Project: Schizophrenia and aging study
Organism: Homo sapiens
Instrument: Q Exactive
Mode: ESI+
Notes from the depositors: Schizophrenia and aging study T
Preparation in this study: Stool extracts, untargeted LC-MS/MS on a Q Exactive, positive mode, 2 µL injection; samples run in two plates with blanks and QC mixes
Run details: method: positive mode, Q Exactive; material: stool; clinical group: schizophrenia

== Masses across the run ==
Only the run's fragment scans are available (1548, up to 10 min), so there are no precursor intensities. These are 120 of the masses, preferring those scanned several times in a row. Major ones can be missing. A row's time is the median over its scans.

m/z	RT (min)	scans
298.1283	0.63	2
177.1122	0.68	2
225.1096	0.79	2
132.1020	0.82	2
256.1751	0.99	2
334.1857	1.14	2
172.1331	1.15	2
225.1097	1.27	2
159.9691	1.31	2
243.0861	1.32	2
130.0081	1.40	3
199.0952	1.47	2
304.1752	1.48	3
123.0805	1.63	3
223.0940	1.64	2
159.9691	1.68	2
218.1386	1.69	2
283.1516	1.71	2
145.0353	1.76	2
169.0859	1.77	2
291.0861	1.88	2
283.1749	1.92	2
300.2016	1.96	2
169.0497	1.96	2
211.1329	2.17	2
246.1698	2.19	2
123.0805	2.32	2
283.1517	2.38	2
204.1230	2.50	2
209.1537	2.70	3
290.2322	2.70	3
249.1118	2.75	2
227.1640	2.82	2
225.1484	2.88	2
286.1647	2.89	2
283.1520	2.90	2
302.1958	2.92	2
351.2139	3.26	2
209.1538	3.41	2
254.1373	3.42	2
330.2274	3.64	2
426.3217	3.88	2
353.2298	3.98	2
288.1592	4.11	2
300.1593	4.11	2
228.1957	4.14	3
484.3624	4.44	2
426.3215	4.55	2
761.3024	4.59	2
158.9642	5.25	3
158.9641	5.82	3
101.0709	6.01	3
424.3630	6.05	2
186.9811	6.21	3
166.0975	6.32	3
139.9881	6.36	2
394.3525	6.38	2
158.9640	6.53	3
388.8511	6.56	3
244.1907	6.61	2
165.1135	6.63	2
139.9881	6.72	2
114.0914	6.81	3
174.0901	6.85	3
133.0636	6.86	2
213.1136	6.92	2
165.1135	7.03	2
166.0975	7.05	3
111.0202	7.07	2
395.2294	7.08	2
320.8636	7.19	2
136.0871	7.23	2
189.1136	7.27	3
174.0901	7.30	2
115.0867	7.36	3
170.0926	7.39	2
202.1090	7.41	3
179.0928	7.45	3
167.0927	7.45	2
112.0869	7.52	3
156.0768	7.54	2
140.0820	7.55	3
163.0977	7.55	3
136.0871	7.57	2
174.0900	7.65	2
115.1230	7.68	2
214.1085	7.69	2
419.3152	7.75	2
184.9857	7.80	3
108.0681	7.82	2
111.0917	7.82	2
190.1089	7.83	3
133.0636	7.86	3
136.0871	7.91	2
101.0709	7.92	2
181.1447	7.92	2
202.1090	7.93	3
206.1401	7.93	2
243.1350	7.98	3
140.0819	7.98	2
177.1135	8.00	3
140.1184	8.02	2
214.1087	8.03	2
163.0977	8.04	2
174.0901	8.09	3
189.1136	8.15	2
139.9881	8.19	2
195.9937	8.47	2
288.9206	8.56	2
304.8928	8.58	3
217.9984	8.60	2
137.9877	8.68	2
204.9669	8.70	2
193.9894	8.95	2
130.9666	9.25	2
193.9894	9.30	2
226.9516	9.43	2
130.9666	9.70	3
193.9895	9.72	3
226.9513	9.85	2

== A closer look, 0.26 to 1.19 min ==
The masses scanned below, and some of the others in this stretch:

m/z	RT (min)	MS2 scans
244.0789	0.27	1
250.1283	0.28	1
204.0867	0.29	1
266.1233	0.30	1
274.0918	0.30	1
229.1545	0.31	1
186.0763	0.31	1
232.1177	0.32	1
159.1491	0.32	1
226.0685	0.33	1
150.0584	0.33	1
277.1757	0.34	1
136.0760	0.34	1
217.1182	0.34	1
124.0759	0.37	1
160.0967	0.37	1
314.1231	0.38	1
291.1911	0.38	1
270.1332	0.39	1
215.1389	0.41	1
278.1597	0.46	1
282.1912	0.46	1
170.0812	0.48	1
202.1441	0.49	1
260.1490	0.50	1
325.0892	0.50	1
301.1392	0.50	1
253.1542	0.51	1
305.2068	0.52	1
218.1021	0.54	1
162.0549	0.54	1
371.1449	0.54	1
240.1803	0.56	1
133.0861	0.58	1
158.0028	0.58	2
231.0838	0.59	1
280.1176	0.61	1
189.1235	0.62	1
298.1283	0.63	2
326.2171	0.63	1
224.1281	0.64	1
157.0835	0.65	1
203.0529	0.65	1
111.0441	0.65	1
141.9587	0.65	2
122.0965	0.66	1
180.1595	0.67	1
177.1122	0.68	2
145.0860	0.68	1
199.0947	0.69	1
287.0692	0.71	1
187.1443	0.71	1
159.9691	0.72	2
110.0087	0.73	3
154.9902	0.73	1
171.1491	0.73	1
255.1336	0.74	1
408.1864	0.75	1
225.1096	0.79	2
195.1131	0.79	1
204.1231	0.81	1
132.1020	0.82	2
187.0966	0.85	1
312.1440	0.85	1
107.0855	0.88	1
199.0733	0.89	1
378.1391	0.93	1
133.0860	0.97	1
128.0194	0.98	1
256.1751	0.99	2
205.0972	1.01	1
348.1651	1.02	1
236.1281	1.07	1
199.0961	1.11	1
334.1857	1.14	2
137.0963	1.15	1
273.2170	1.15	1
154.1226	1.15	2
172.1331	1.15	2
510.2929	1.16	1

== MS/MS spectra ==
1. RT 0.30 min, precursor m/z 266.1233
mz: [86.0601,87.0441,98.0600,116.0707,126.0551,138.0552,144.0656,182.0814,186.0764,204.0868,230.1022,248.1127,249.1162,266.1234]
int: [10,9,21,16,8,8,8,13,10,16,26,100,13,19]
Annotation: Assigned ions: 248.1127 C10H18NO6+, 230.1022 C10H16NO5+. [M+H]+ of C10H19NO7; a weak lead is 1-[(3-carboxypropyl)amino]-1-deoxy-fructofuranose, O=C(O)CCCNCC1(O)OC(CO)C(O)C1O or something close to it. Confidence 0.51. Class: Carboxylic acids and derivatives.
Possible structures for C10H19NO7 [M+H]+ (probability):
  1-[(3-carboxypropyl)amino]-1-deoxy-fructofuranose, O=C(O)CCCNCC1(O)OC(CO)C(O)C1O 0.37
  O=C(O)CCCNCC1(O)OCC(O)C(O)C1O 0.03
  not listed 0.60

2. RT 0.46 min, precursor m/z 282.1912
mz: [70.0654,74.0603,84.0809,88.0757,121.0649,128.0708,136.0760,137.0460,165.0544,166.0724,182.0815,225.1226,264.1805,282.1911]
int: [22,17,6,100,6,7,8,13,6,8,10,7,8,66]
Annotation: C12H28NO6+; most likely C12H27NO6 as [M+H]+. No structure assigned. A better scan would help confirm this. Confidence 0.89.
Possible structures for C12H27NO6 [M+H]+ (probability):
  OCCNCCOCCOCCOCCOCCO 0.29
  OCCOCCOCCOCCN(CCO)CCO 0.20
  not listed 0.51

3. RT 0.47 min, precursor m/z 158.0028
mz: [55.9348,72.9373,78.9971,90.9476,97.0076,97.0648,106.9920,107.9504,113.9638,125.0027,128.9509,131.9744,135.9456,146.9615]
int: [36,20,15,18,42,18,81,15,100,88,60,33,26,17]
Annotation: Reads as inorganic or metal-containing ion. Confidence 0.80.

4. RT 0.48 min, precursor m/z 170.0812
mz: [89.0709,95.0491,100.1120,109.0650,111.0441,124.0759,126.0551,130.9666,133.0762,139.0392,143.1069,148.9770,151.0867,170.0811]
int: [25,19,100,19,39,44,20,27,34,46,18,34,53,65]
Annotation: Ion formula probably C8H12NO3+.

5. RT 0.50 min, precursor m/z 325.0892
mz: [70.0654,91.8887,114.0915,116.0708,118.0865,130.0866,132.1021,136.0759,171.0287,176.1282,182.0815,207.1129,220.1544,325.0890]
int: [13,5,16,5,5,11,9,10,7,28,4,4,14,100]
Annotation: Ion formula probably C11H21N2O5S2+. A better scan would help confirm this. Confidence 0.52.

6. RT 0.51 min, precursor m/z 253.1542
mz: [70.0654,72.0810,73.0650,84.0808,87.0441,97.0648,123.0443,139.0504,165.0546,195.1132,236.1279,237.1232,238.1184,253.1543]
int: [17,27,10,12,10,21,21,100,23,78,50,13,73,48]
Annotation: Tentatively N-(4-aminobutyl)-3-(3,4-dihydroxyphenyl)propanimidic acid, NCCCCNC(=O)CCc1ccc(O)c(O)c1 (C13H20N2O3, [M+H]+). A better scan would help confirm this. Confidence 0.65.
Possible structures for C13H20N2O3 [M+H]+ (probability):
  N-(4-aminobutyl)-3-(3,4-dihydroxyphenyl)propanimidic acid, NCCCCNC(=O)CCc1ccc(O)c(O)c1 0.65
  not listed 0.35

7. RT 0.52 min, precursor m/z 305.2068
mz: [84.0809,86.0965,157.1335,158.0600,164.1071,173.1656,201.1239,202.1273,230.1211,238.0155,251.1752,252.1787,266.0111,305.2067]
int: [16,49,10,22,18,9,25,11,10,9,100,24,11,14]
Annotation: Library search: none. Candidate ion formulas, none certain: C14H29N2O5+, score 0.70. The first would be C14H28N2O5 as [M+H]+. Under C14H29N2O5+: assigned ions: 251.1752 C14H23N2O2+, 201.1239 C9H17N2O3+, 158.0600 C10H8NO+, 86.0965 C5H12N+. Mass differences fit 3 H2O to 251.1752.

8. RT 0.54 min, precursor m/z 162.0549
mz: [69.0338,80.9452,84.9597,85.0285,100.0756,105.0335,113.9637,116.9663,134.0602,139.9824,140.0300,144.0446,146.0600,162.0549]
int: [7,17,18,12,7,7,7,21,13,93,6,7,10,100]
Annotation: Ion formula probably C9H8NO2+. Some main peaks are unassigned, so the spectrum may be mixed.

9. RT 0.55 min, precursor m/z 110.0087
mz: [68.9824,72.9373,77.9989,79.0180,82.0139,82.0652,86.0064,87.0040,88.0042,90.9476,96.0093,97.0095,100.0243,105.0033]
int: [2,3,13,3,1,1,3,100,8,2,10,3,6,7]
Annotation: Likely magnesium adduct ion: MgC3H4NO2+. Confidence 0.94.

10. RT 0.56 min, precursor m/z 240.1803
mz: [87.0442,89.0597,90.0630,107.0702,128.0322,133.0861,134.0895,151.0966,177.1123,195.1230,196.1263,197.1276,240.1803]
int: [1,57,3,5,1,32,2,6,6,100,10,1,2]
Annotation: Likely 3,6,9,12-Tetraoxatetradecan-1-ol, CCOCCOCCOCCOCCO (C10H22O5, [M+NH4]+). Confidence 0.73.
Possible structures for C10H22O5 [M+NH4]+ (probability):
  3,6,9,12-Tetraoxatetradecan-1-ol, CCOCCOCCOCCOCCO 0.73
  not listed 0.27

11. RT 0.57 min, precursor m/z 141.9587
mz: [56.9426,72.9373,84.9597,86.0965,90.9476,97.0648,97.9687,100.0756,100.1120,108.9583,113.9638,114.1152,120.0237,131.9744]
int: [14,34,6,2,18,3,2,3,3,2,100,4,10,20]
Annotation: Reads as inorganic or metal-containing ion. Confidence 0.80.

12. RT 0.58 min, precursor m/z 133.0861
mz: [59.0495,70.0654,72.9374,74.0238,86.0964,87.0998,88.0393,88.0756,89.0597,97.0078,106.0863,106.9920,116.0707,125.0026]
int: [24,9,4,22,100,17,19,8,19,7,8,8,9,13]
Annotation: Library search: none. Formula: undetermined. Low-mass fragments fit 89.0597 C4H9O2+, 88.0393 C3H6NO2+, 74.0238 C2H4NO2+, 70.0654 C4H8N+, 59.0495 C3H7O+. Commonly read as 89.0597 (polyethylene glycol unit), though other structures fit.

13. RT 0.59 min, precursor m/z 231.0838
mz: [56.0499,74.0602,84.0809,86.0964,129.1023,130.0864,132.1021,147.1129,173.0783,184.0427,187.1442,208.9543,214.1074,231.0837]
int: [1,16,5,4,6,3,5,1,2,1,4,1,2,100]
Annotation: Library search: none. Formula: undetermined. Low-mass fragments fit 84.0809 C5H10N+, 74.0602 C3H8NO+, 56.0499 C3H6N+. Commonly read as 84.0809 (lysine or pipecolate immonium), though other structures fit.

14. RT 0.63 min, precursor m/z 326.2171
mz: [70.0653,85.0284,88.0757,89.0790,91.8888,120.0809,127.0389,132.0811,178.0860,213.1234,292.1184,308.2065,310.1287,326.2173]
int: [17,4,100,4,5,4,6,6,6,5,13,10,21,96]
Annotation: C14H32NO7+; most likely C14H31NO7 as [M+H]+. No structure assigned. A better scan would help confirm this. Confidence 0.86.
Possible structures for C14H31NO7 [M+H]+ (probability):
  OCCOCCNCCOCCOCCOCCOCCO 0.17
  2-[bis[2-[2-(2-hydroxyethoxy)ethoxy]ethyl]amino]ethanol, OCCOCCOCCN(CCO)CCOCCOCCO 0.10
  OCCOCCOCCN(CCOCCO)CCOCCO 0.08
  OCCOCCOCCNCCOCCOCCOCCO 0.08
  not listed 0.57

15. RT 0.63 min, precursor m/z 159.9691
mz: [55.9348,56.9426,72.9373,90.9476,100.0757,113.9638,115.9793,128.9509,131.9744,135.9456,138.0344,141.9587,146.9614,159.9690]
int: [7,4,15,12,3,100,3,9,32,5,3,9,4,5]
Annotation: Reads as inorganic or metal-containing ion. Confidence 0.80.

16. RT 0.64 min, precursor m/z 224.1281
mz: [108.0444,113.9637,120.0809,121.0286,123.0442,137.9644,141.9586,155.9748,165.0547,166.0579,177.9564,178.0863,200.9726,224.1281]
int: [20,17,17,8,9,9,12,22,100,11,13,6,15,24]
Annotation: Fragment formulas: 178.0863 C10H12NO2+, 165.0547 C9H9O3+, 123.0442 C7H7O2+, 121.0286 C7H5O2+, 120.0809 C8H10N+, 108.0444 C6H6NO+. Ion formula probably C12H18NO3+. Confidence 0.76.

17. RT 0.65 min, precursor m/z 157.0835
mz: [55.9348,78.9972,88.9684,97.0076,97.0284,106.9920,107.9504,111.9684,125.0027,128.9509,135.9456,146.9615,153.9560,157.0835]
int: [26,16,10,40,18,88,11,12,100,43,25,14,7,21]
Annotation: Ion formula probably C6H14NaO3+. This ion alone may not settle the call. Some main peaks are unassigned, so the spectrum may be mixed.

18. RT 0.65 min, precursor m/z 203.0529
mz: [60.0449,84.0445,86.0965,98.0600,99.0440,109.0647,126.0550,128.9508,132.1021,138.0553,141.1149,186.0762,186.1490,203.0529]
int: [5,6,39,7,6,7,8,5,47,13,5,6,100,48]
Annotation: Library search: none. Formula: undetermined. Low-mass fragments fit 138.0553 C7H8NO2+, 126.0550 C6H8NO2+, 98.0600 C5H8NO+, 84.0445 C4H6NO+.

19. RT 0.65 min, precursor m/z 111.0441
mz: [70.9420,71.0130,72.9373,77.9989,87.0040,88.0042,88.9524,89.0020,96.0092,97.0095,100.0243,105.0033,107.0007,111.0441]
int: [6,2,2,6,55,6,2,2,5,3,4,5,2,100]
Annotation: Ion formula C6H7O2+; adduct and structure open. A better scan would help confirm this.

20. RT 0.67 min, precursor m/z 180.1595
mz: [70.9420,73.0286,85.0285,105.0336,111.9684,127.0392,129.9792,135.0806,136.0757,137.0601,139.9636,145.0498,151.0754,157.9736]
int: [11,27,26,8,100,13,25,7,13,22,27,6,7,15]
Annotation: Reads as inorganic or metal-containing ion. A better scan would help confirm this. Confidence 0.78.

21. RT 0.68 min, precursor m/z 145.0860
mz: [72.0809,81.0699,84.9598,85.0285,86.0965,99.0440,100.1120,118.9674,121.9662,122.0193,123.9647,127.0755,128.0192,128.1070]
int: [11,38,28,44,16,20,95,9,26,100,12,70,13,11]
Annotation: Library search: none. Formula: undetermined. Mass differences fit H2O to 127.0755, C2H6O to 99.0440, CH2O2 + H2O to 81.0699. Low-mass fragments fit 127.0755 C7H11O2+, 99.0440 C5H7O2+, 85.0285 C4H5O2+, 81.0699 C6H9+, 72.0809 C4H10N+.

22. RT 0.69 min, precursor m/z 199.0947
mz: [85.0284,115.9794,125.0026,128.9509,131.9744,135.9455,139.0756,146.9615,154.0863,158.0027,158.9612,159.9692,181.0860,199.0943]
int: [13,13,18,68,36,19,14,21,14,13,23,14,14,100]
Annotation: Ion formula probably C8H16NaO4+. This ion alone may not settle the call. Some main peaks are unassigned, so the spectrum may be mixed.

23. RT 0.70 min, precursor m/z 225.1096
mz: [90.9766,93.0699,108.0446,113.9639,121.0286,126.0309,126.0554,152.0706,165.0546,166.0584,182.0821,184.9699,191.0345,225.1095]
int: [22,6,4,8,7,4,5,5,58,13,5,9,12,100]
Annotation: Ion formula probably C10H18NaO4+.

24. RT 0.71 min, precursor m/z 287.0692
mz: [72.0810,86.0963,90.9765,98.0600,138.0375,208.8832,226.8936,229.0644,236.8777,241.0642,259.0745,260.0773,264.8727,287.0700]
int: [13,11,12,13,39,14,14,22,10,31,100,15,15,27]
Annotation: C11H15N2O5S+; most likely C11H14N2O5S as [M+H]+. No structure assigned. A better scan would help confirm this. Confidence 0.70.

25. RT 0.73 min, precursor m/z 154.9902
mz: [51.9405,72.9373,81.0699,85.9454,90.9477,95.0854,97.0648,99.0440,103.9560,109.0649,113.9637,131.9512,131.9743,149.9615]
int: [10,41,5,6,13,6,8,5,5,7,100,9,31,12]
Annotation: Reads as inorganic or metal-containing ion. Confidence 0.80.

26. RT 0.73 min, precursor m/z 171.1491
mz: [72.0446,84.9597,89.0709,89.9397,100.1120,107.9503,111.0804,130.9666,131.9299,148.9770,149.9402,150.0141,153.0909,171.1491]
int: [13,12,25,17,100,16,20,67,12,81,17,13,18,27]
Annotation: Ion formula probably C9H19N2O+. Some main peaks are unassigned, so the spectrum may be mixed.

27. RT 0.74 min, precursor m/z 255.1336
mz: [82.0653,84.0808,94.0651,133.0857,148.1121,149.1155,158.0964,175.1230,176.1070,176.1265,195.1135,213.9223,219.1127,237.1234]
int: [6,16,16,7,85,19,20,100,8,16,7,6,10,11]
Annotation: Fragment formulas: 237.1234 C12H17N2O3+, 175.1230 C11H15N2+, 158.0964 C11H12N+, 148.1121 C10H14N+, 94.0651 C6H8N+, 84.0808 C5H10N+. Tentatively pyrraline, NC(CCCCn1c(C=O)ccc1CO)C(=O)O (C12H18N2O4, [M+H]+). Confidence 0.68. Class: Carboxylic acids and derivatives.
Possible structures for C12H18N2O4 [M+H]+ (probability):
  pyrraline, NC(CCCCn1c(C=O)ccc1CO)C(=O)O 0.68
  NC(CCCCc1cc(CO)[nH]c1C=O)C(=O)O 0.04
  not listed 0.28

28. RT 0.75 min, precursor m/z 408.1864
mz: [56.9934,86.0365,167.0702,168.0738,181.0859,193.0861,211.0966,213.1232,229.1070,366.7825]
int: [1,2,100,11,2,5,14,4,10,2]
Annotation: [M+NH4]+ of C17H26O10; a weak lead is COc1cc(CC(O)CO)cc(OC)c1OC1OC(CO)C(O)C(O)C1O or something close to it. Confidence 0.53.

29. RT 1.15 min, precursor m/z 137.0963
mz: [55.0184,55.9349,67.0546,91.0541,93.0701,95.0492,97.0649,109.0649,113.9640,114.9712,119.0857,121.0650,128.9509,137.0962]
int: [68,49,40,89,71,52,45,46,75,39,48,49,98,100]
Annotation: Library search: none. Formula: undetermined. Mass differences fit H2O to 119.0857, C2H4 to 109.0649, C3H6 to 95.0492, C2H6O to 91.0541. Low-mass fragments fit 121.0650 C8H9O+, 119.0857 C9H11+, 95.0492 C6H7O+, 93.0701 C7H9+, 91.0541 C7H7+. Commonly read as 91.0541 (benzyl or tropylium), though other structures fit.

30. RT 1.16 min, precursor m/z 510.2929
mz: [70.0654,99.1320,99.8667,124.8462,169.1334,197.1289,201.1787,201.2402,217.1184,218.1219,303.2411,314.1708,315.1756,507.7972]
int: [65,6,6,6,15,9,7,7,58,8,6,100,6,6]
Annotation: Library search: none. Formula: undetermined. Low-mass fragments fit 169.1334 C9H17N2O+, 70.0654 C4H8N+. Commonly read as 70.0654 (proline immonium), though other structures fit.

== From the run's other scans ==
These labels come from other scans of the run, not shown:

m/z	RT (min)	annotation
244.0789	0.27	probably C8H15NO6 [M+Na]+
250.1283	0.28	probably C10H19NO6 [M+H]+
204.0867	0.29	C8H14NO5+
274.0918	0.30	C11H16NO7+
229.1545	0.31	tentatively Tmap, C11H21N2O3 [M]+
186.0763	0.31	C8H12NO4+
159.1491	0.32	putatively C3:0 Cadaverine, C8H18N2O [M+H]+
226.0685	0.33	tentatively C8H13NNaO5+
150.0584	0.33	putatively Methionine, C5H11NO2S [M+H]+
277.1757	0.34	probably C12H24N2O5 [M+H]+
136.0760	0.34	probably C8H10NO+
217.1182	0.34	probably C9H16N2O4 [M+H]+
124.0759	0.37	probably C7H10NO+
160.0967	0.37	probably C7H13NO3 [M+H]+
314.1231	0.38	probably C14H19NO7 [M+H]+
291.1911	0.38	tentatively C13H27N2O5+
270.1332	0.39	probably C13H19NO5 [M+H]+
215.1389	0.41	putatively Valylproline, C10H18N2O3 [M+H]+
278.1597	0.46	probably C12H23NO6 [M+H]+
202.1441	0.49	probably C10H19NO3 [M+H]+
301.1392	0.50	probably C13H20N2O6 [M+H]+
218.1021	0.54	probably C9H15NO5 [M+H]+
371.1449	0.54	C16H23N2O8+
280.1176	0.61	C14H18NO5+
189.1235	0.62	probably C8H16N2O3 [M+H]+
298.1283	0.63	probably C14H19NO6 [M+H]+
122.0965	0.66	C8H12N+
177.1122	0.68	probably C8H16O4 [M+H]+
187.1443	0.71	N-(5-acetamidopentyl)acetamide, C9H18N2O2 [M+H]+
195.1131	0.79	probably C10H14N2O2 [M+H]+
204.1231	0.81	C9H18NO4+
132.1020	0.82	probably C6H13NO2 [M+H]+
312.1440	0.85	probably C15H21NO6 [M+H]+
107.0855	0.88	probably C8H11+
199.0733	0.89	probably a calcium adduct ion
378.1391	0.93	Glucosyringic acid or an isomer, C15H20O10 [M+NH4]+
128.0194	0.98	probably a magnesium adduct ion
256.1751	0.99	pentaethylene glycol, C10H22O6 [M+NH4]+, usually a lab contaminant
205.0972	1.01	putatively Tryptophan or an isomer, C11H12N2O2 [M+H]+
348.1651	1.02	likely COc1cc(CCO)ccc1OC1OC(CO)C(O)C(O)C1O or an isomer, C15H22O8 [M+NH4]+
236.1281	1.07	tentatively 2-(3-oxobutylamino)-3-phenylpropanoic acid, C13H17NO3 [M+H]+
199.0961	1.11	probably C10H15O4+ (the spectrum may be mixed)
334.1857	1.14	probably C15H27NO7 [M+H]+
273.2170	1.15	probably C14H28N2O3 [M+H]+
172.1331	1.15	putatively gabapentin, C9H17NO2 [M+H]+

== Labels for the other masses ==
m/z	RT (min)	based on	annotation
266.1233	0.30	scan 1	tentatively 1-[(3-carboxypropyl)amino]-1-deoxy-fructofuranose or an isomer, C10H19NO7 [M+H]+
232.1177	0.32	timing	probably [M+H-H2O]+ of the molecule that gives 250.1283 (C10H19NO6)
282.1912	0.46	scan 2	probably C12H27NO6 [M+H]+
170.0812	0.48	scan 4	tentatively C8H12NO3+
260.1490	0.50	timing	probably [M+H-H2O]+ of the molecule that gives 278.1597 (C12H23NO6)
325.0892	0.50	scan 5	tentatively C11H21N2O5S2+
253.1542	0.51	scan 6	tentatively N-(4-aminobutyl)-3-(3,4-dihydroxyphenyl)propanimidic acid, C13H20N2O3 [M+H]+
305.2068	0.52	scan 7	unknown
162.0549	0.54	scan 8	tentatively C9H8NO2+ (the spectrum may be mixed)
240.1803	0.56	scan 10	likely 3,6,9,12-Tetraoxatetradecan-1-ol, C10H22O5 [M+NH4]+, usually a lab contaminant
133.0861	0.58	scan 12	unknown
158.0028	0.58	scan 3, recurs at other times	probably an inorganic or metal-containing ion (perhaps background, or a peak's tail)
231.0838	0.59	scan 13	unknown
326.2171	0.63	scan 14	probably C14H31NO7 [M+H]+
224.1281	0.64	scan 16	tentatively C12H18NO3+
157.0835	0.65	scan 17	tentatively C6H14NaO3+ (the spectrum may be mixed)
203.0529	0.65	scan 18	unknown
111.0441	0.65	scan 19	probably C6H7O2+
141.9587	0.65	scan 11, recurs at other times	probably an inorganic or metal-containing ion (perhaps background, or a peak's tail)
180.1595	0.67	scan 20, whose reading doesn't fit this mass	unknown
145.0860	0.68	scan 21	unknown
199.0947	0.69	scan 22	tentatively C8H16NaO4+ (the spectrum may be mixed)
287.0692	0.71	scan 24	probably C11H14N2O5S [M+H]+
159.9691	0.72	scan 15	probably an inorganic or metal-containing ion
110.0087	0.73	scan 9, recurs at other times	probably a magnesium adduct ion (perhaps background, or a peak's tail)
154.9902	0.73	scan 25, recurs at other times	probably an inorganic or metal-containing ion (perhaps background, or a peak's tail)
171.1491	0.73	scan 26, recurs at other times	tentatively C9H19N2O+ (the spectrum may be mixed) (perhaps background, or a peak's tail)
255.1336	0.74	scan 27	tentatively pyrraline, C12H18N2O4 [M+H]+
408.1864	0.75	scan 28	tentatively COc1cc(CC(O)CO)cc(OC)c1OC1OC(CO)C(O)C(O)C1O or an isomer, C17H26O10 [M+NH4]+
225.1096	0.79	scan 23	tentatively C10H18NaO4+
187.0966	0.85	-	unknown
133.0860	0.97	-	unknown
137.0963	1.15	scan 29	unknown
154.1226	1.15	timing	probably [M+H-H2O]+ of the molecule that gives 172.1331 (putatively gabapentin)
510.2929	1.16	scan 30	unknown

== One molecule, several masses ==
- At 0.28 min, 2 masses probably come from one molecule, C10H19NO6: 250.1283 [M+H]+ and 232.1177 [M+H-H2O]+.
- At 0.46 min, 2 masses probably come from one molecule, C12H23NO6: 278.1597 [M+H]+ and 260.1490 [M+H-H2O]+.
- At 1.15 min, 2 masses probably come from one molecule, putatively gabapentin (C9H17NO2): 172.1331 [M+H]+ and 154.1226 [M+H-H2O]+.